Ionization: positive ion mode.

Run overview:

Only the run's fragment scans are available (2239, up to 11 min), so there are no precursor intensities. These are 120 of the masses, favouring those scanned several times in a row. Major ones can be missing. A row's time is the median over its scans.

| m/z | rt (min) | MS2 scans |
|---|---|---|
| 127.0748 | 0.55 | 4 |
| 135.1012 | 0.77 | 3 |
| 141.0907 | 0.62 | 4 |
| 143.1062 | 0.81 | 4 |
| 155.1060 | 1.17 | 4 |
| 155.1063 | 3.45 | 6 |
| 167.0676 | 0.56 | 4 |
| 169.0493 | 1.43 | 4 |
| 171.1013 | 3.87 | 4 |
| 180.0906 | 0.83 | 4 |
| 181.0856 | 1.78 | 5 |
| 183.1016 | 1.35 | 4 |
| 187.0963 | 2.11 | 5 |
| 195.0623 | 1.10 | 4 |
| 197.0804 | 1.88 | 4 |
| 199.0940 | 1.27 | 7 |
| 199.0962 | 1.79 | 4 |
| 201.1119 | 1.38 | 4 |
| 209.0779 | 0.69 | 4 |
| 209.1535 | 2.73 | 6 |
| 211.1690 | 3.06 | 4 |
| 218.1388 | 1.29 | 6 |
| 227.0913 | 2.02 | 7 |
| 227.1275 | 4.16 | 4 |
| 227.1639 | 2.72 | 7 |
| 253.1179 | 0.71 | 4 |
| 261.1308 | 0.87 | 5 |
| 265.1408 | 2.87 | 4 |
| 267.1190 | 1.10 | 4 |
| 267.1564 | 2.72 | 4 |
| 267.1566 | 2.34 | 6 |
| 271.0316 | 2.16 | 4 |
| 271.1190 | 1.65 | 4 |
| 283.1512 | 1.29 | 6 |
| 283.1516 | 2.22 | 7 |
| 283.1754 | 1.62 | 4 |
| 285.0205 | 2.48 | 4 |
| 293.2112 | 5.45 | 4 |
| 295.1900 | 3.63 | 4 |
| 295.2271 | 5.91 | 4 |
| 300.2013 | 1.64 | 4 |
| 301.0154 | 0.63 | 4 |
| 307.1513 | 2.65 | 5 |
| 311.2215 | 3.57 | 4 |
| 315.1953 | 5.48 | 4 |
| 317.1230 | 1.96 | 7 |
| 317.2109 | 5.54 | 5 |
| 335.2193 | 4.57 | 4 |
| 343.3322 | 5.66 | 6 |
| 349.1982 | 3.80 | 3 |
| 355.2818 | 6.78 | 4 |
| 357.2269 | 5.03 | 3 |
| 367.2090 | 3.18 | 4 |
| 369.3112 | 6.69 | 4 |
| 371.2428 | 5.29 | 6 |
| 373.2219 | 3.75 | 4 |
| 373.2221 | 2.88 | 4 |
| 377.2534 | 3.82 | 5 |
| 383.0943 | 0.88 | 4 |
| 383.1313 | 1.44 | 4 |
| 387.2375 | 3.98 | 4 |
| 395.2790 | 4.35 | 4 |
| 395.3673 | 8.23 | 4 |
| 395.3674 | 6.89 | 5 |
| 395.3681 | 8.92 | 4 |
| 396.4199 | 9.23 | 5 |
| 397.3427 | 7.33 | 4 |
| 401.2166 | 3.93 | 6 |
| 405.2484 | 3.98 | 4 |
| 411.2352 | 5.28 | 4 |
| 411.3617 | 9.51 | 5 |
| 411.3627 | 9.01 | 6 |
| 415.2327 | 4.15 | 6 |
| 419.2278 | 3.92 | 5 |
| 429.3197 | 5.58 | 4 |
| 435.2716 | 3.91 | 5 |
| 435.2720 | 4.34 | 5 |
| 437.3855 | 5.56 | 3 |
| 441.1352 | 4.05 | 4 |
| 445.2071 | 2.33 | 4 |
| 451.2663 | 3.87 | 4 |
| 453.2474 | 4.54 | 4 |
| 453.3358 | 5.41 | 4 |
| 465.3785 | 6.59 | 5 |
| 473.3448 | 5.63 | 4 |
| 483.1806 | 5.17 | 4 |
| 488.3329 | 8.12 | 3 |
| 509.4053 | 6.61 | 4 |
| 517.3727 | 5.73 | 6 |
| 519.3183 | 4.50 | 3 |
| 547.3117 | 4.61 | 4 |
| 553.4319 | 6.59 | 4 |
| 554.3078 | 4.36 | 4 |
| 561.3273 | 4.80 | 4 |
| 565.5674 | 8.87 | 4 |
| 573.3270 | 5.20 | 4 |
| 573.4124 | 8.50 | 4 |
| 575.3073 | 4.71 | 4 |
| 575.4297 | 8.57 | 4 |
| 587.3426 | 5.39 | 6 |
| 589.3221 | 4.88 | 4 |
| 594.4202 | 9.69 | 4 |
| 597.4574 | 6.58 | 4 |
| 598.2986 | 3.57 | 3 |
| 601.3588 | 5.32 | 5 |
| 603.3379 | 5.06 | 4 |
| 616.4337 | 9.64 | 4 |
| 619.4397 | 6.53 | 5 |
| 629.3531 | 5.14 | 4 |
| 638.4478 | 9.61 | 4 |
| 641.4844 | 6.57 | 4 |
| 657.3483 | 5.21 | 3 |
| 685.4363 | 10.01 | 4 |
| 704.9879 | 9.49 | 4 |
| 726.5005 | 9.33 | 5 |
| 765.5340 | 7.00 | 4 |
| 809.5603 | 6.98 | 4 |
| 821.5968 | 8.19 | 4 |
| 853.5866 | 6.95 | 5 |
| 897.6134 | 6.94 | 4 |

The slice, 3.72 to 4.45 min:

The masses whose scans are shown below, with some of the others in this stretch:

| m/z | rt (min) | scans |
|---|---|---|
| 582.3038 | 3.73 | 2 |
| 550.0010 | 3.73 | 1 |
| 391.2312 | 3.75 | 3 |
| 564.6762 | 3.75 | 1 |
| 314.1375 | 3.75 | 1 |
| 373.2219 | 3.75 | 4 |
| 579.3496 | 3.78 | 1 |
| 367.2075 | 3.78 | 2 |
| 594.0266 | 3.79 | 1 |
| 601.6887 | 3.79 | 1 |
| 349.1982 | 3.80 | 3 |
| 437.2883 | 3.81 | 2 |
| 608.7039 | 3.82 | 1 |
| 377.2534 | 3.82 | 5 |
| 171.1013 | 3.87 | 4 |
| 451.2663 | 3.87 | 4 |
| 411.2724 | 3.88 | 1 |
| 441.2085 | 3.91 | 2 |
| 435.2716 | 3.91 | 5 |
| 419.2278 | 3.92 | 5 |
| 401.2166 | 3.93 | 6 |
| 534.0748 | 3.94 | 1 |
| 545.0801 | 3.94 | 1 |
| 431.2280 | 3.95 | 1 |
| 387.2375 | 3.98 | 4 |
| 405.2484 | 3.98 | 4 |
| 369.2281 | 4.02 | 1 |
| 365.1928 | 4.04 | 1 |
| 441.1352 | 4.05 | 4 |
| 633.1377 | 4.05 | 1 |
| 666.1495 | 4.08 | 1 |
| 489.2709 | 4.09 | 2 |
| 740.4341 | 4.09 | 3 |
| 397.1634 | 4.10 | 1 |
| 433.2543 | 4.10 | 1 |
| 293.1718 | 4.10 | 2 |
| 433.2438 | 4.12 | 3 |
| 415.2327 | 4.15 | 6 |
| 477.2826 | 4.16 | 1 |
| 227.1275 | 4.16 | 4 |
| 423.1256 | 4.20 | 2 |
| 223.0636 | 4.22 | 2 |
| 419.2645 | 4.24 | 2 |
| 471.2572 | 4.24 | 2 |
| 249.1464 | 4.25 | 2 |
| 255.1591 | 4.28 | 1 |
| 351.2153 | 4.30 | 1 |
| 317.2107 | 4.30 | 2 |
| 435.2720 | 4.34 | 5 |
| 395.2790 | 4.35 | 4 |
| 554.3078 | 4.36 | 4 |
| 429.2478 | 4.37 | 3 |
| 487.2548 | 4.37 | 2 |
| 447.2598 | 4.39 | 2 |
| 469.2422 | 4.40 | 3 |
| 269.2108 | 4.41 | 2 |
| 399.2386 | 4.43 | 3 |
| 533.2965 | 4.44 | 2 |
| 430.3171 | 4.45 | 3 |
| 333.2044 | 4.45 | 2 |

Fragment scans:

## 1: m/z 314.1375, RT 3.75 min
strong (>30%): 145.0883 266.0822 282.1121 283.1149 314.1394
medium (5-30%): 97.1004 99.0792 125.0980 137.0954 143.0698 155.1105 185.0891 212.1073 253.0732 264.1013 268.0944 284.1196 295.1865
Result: Neutral losses: C2H6O to 268.0944. Fragments with one fitting formula: 143.0698 C7H11O3+, 137.0954 C9H13O+, 97.1004 C7H13+.

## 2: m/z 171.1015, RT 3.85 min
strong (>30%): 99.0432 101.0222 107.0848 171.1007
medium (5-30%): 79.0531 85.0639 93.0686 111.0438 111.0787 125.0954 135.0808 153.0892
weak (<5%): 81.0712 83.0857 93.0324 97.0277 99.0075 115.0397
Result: Ion formula C9H15O3+; adduct and structure open. May be an in-source fragment.
Annotated peaks:
  171.1007 C9H15O3+ (precursor)
  135.0808 C9H11O+ loss of 2 H2O
  125.0954 C8H13O+ loss of CH2O2
  111.0438 C6H7O2+ loss of C3H8O
  107.0848 C8H11+ loss of CH2O2 + H2O
  101.0222 C4H5O3+ loss of C5H10
  99.0432 C5H7O2+ loss of C4H8O
  99.0075 C4H3O3+ loss of C5H12
  97.0277 C5H5O2+ loss of C4H10O
  93.0686 C7H9+ loss of C2H6O3
  93.0324 C6H5O+
  85.0639 C5H9O+ loss of C4H6O2
  83.0857 C6H11+ loss of C3H4O3
  79.0531 C6H7+ loss of C3H8O3

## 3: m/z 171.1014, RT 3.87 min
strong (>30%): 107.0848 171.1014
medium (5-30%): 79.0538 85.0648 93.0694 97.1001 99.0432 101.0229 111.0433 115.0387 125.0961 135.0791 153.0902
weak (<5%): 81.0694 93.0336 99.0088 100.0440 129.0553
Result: Ion formula C9H15O3+; adduct and structure open. May be an in-source fragment.
Annotated peaks:
  171.1014 C9H15O3+ (precursor)
  153.0902 C9H13O2+ loss of H2O
  135.0791 C9H11O+ loss of 2 H2O
  125.0961 C8H13O+ loss of CH2O2
  115.0387 C5H7O3+ loss of C4H8
  111.0433 C6H7O2+ loss of C3H8O
  107.0848 C8H11+ loss of CH2O2 + H2O
  101.0229 C4H5O3+ loss of C5H10
  99.0432 C5H7O2+ loss of C4H8O
  97.1001 C7H13+ loss of C2H2O3
  93.0694 C7H9+ loss of C2H6O3
  93.0336 C6H5O+
  85.0648 C5H9O+ loss of C4H6O2
  81.0694 C6H9+ loss of C3H6O3
  79.0538 C6H7+ loss of C3H8O3

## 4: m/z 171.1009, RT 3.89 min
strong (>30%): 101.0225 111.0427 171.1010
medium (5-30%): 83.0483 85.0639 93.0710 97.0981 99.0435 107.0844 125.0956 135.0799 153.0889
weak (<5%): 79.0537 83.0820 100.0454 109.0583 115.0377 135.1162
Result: Likely formula C9H14O3 ([M+H]+, ion C9H15O3+). A better scan would help confirm this.
Annotated peaks:
  171.1010 C9H15O3+ (precursor)
  135.0799 C9H11O+ loss of 2 H2O
  125.0956 C8H13O+ loss of CH2O2
  115.0377 C5H7O3+ loss of C4H8
  111.0427 C6H7O2+ loss of C3H8O
  107.0844 C8H11+ loss of CH2O2 + H2O
  101.0225 C4H5O3+ loss of C5H10
  99.0435 C5H7O2+ loss of C4H8O
  85.0639 C5H9O+ loss of C4H6O2
  83.0483 C5H7O+ loss of C4H8O2
  79.0537 C6H7+ loss of C3H8O3
Chance of each structure for C9H14O3 [M+H]+:
  4-methoxy-2-propyl-2,3-dihydropyran-6-one, CCCC1CC(OC)=CC(=O)O1: 0.10
  not listed: 0.90

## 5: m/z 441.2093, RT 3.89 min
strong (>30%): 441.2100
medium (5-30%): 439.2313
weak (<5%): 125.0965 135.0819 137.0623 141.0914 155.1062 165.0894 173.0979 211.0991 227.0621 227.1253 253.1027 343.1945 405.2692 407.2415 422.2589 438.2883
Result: Best ion formula, uncertain: C20H34NaO9+. This ion alone may not settle the call.

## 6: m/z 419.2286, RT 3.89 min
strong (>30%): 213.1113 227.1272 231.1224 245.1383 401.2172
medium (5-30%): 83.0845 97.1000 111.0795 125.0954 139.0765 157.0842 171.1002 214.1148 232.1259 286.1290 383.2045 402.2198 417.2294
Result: Best ion formula, uncertain: C20H35O9+.
Annotated peaks:
  383.2045 C20H31O7+ loss of 2 H2O
  245.1383 C12H21O5+ loss of C8H14O4
  231.1224 C11H19O5+ loss of C9H16O4
  227.1272 C12H19O4+ loss of C8H16O5
  213.1113 C11H17O4+
  171.1002 C9H15O3+
  125.0954 C8H13O+
  111.0795 C7H11O+
  97.1000 C7H13+
  83.0845 C6H11+

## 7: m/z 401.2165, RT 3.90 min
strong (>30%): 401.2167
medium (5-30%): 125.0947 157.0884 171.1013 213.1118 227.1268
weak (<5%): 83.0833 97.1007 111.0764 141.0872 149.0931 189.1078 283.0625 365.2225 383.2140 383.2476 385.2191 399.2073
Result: Best ion formula, uncertain: C20H33O8+.

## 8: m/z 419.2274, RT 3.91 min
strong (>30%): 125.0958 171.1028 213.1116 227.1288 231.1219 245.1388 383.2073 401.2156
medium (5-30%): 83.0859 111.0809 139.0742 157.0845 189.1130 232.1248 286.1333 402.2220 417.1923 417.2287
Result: Ion formula C20H35O9+; adduct and structure open.
Annotated peaks:
  401.2156 C20H33O8+ loss of H2O
  231.1219 C11H19O5+ loss of C9H16O4
  213.1116 C11H17O4+
  157.0845 C8H13O3+
  139.0742 C8H11O2+
  125.0958 C8H13O+
  111.0809 C7H11O+
  83.0859 C6H11+

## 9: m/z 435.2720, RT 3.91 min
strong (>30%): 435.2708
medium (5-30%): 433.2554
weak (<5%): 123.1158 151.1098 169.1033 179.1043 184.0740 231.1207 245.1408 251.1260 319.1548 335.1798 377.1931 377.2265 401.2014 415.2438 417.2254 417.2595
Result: Best ion formula, uncertain: C23H40NaO6+.

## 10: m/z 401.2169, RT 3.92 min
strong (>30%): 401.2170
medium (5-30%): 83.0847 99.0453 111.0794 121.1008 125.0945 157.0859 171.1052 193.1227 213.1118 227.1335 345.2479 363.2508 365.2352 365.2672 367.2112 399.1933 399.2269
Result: Best ion formula, uncertain: C20H33O8+.

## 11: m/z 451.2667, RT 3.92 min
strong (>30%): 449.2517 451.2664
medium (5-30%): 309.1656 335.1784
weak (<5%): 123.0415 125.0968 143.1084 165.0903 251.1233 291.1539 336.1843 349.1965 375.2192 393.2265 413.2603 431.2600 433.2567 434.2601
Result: Best ion formula, uncertain: C23H40NaO7+. A better scan would help confirm this.

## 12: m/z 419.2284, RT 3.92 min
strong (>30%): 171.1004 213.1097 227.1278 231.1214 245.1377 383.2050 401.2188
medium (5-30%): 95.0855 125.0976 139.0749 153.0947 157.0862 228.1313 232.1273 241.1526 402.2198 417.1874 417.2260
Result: Ion formula C20H35O9+; adduct and structure open.
Annotated peaks:
  383.2050 C20H31O7+ loss of 2 H2O
  245.1377 C12H21O5+ loss of C8H14O4
  231.1214 C11H19O5+ loss of C9H16O4
  227.1278 C12H19O4+ loss of C8H16O5
  171.1004 C9H15O3+
  157.0862 C8H13O3+
  139.0749 C8H11O2+
  95.0855 C7H11+

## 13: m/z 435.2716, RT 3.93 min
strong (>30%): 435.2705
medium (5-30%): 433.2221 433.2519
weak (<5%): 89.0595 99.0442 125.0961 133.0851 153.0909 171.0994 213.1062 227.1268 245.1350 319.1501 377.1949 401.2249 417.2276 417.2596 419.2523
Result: Best ion formula, uncertain: C23H40NaO6+. A better scan would help confirm this.

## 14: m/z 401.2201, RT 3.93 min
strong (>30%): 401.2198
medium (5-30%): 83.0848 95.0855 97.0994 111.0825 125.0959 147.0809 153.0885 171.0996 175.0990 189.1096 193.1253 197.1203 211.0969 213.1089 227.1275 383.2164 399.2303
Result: Fragments with one fitting formula: 125.0959 C8H13O+, 95.0855 C7H11+, 83.0848 C6H11+.

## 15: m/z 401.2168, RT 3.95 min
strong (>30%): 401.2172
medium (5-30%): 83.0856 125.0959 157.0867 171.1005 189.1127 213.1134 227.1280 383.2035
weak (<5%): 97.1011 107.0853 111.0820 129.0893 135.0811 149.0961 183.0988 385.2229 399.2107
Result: Best ion formula, uncertain: C20H33O8+.

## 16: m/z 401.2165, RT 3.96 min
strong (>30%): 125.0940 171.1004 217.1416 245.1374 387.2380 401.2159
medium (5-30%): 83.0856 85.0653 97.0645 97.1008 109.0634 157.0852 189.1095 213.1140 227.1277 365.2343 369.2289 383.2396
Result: Best ion formula, uncertain: C20H33O8+.

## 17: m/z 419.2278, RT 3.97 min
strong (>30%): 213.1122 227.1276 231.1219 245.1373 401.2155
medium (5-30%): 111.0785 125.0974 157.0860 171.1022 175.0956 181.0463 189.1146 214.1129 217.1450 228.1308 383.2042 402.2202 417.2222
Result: Best ion formula, uncertain: C20H35O9+.
Annotated peaks:
  401.2155 C20H33O8+ loss of H2O
  383.2042 C20H31O7+ loss of 2 H2O
  245.1373 C12H21O5+ loss of C8H14O4
  231.1219 C11H19O5+ loss of C9H16O4
  227.1276 C12H19O4+ loss of C8H16O5
  213.1122 C11H17O4+
  175.0956 C8H15O4+
  157.0860 C8H13O3+

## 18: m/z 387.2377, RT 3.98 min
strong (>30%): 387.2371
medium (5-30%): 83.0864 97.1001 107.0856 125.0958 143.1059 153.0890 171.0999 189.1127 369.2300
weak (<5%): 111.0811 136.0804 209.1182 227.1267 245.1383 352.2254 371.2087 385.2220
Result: Best ion formula, uncertain: C20H35O7+.

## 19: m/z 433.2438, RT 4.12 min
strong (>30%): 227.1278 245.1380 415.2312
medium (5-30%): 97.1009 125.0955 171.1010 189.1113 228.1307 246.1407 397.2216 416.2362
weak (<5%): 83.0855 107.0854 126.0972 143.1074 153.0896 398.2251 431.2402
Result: Best ion formula, uncertain: C21H37O9+.
Annotated peaks:
  415.2312 C21H35O8+ loss of H2O
  397.2216 C21H33O7+ loss of 2 H2O
  245.1380 C12H21O5+ loss of C9H16O4
  227.1278 C12H19O4+
  189.1113 C9H17O4+
  171.1010 C9H15O3+
  125.0955 C8H13O+
  107.0854 C8H11+
  97.1009 C7H13+

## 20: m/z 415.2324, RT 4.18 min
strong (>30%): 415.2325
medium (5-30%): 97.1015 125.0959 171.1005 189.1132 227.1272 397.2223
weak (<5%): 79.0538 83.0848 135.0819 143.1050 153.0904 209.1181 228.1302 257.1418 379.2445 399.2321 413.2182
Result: Ion formula C21H35O8+; adduct and structure open.
Annotated peaks:
  415.2325 C21H35O8+ (precursor)
  227.1272 C12H19O4+ loss of C9H16O4
  171.1005 C9H15O3+
  153.0904 C9H13O2+
  125.0959 C8H13O+
  97.1015 C7H13+
  83.0848 C6H11+
  79.0538 C6H7+

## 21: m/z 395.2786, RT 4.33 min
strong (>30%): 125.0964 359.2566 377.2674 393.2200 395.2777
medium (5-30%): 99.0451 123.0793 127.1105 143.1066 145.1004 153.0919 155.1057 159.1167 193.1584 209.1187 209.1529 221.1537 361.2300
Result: Ion formula C23H39O5+; adduct and structure open.
Annotated peaks:
  395.2777 C23H39O5+ (precursor)
  377.2674 C23H37O4+ loss of H2O
  359.2566 C23H35O3+ loss of 2 H2O
  221.1537 C14H21O2+ loss of C9H18O3
  209.1529 C13H21O2+ loss of C10H18O3
  193.1584 C13H21O+
  159.1167 C12H15+
  155.1057 C9H15O2+
  145.1004 C11H13+
  143.1066 C8H15O2+
  127.1105 C8H15O+
  125.0964 C8H13O+
  123.0793 C8H11O+
Chance of each structure for C23H38O5 [M+H]+:
  Gemeprost, CCCCC(C)(C)C(O)C=CC1C(O)CC(=O)C1CCCCC=CC(=O)OC: 0.33
  not listed: 0.67

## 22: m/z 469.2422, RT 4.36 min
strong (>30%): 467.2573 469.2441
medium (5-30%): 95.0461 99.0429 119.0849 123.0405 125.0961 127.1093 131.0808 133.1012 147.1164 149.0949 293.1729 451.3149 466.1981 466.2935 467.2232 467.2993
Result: Fragments with one fitting formula: 147.1164 C11H15+, 133.1012 C10H13+, 131.0808 C5H11N2O2+, 125.0961 C8H13O+, 119.0849 C9H11+.

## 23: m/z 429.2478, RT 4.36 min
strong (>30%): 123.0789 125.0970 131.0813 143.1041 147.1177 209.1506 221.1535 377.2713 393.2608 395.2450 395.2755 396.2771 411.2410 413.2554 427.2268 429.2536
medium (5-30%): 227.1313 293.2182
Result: Fragments with one fitting formula: 131.0813 C5H11N2O2+.

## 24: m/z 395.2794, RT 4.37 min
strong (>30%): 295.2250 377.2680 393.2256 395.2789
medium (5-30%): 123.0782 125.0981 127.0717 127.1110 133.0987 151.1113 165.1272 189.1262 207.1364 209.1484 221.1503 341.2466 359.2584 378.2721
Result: Ion formula C23H39O5+; adduct and structure open.
Annotated peaks:
  395.2789 C23H39O5+ (precursor)
  377.2680 C23H37O4+ loss of H2O
  341.2466 C23H33O2+ loss of 3 H2O
  295.2250 C18H31O3+ loss of C5H8O2
  207.1364 C13H19O2+ loss of C10H20O3
  189.1262 C13H17O+
  165.1272 C11H17O+
  151.1113 C10H15O+
  127.1110 C8H15O+

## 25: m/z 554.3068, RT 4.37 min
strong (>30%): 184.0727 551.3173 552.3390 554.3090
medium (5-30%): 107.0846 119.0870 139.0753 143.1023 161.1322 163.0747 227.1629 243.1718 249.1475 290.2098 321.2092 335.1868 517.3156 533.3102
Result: Fragments with one fitting formula: 161.1322 C12H17+, 139.0753 C8H11O2+.

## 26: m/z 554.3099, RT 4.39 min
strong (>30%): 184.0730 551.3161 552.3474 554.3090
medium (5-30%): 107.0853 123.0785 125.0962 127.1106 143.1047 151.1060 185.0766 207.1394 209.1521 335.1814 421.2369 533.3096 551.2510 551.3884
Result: Fragments with one fitting formula: 125.0962 C8H13O+, 107.0853 C8H11+.

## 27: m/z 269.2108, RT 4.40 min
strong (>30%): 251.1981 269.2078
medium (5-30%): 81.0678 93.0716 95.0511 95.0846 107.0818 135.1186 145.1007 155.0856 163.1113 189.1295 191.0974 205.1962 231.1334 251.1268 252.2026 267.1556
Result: No confident match or formula.

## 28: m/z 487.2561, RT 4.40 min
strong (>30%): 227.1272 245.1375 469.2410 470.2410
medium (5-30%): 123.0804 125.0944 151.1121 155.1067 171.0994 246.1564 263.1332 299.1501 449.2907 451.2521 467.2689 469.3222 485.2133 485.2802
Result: Fragments with one fitting formula: 155.1067 C9H15O2+, 123.0804 C8H11O+.

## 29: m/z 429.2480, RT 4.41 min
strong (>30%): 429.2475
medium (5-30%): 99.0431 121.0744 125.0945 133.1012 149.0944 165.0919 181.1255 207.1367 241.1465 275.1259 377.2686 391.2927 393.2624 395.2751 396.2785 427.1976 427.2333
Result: Best ion formula, uncertain: C22H37O8+.

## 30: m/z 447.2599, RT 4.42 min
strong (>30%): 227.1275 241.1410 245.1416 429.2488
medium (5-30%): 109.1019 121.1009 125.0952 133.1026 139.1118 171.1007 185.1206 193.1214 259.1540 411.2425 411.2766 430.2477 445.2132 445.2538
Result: Best ion formula, uncertain: C23H35N4O5+. A better scan would help confirm this.
Annotated peaks:
  429.2488 C23H33N4O4+ loss of H2O
  241.1410 C11H19N3O3+•
  193.1214 C12H17O2+
  171.1007 C9H15O3+
  139.1118 C9H15O+
  125.0952 C8H13O+
  121.1009 C9H13+
Chance of each structure for C23H34N4O5 [M+H]+:
  CC(C)(C)c1ccnc(NC2COC3C(NC(=O)CC4(CC(=O)O)CCCC4)COC23)n1: 0.24
  not listed: 0.76

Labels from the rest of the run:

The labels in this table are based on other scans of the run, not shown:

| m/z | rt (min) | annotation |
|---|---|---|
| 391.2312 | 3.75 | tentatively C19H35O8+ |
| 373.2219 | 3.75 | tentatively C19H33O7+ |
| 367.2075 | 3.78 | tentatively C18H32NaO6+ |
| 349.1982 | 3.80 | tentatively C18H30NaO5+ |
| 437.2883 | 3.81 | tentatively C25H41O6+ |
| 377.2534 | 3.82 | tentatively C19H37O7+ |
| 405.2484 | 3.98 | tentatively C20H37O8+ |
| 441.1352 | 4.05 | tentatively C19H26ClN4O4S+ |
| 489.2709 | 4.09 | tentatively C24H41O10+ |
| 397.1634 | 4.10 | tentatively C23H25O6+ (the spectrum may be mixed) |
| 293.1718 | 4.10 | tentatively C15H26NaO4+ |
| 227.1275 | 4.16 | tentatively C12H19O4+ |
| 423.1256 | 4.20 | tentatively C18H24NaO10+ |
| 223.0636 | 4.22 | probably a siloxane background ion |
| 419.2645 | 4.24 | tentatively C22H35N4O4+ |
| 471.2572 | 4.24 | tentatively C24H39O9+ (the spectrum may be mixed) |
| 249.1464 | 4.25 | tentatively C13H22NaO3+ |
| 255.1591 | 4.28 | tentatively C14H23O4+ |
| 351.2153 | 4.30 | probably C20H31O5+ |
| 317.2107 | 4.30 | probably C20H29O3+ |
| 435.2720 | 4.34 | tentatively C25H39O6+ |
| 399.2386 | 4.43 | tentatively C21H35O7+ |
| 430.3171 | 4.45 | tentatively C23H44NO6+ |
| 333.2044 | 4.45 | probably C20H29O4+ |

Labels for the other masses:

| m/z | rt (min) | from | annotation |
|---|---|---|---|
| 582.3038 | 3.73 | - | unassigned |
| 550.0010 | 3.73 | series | probably an ethoxylated polymer, one of a series 44.026 Da apart in neutral mass |
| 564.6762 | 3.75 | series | probably an ethoxylated polymer, one of a series 44.026 Da apart in neutral mass |
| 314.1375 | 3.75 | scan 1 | unassigned |
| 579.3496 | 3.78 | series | probably an ethoxylated polymer, one of a series 44.026 Da apart in neutral mass |
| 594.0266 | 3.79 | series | probably an ethoxylated polymer, one of a series 44.026 Da apart in neutral mass |
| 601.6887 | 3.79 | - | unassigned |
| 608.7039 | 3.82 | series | probably an ethoxylated polymer, one of a series 44.026 Da apart in neutral mass |
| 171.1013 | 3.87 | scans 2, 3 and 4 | probably C9H14O3 [M+H]+ |
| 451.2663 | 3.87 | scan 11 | tentatively C23H40NaO7+ |
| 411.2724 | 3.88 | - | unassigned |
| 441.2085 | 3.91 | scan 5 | tentatively C20H34NaO9+ |
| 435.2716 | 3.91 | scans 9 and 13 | tentatively C23H40NaO6+ |
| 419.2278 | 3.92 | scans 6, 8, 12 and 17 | tentatively C20H35O9+ |
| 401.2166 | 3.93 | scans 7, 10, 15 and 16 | tentatively C20H33O8+ |
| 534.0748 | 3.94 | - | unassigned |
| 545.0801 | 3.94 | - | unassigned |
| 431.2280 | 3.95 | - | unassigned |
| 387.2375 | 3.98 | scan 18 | tentatively C20H35O7+ |
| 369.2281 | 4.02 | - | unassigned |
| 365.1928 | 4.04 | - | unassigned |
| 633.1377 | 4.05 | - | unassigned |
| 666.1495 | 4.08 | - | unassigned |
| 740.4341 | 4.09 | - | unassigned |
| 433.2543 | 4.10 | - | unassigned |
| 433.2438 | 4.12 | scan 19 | tentatively C21H37O9+ |
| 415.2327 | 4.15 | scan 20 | C21H35O8+ |
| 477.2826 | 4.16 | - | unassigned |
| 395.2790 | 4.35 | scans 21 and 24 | C23H39O5+ |
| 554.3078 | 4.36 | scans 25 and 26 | unassigned |
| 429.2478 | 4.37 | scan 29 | tentatively C22H37O8+ |
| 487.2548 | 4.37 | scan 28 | unassigned |
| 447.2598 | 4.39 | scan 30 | tentatively C23H35N4O5+ |
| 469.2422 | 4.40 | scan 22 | unassigned |
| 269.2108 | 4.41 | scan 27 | unassigned |
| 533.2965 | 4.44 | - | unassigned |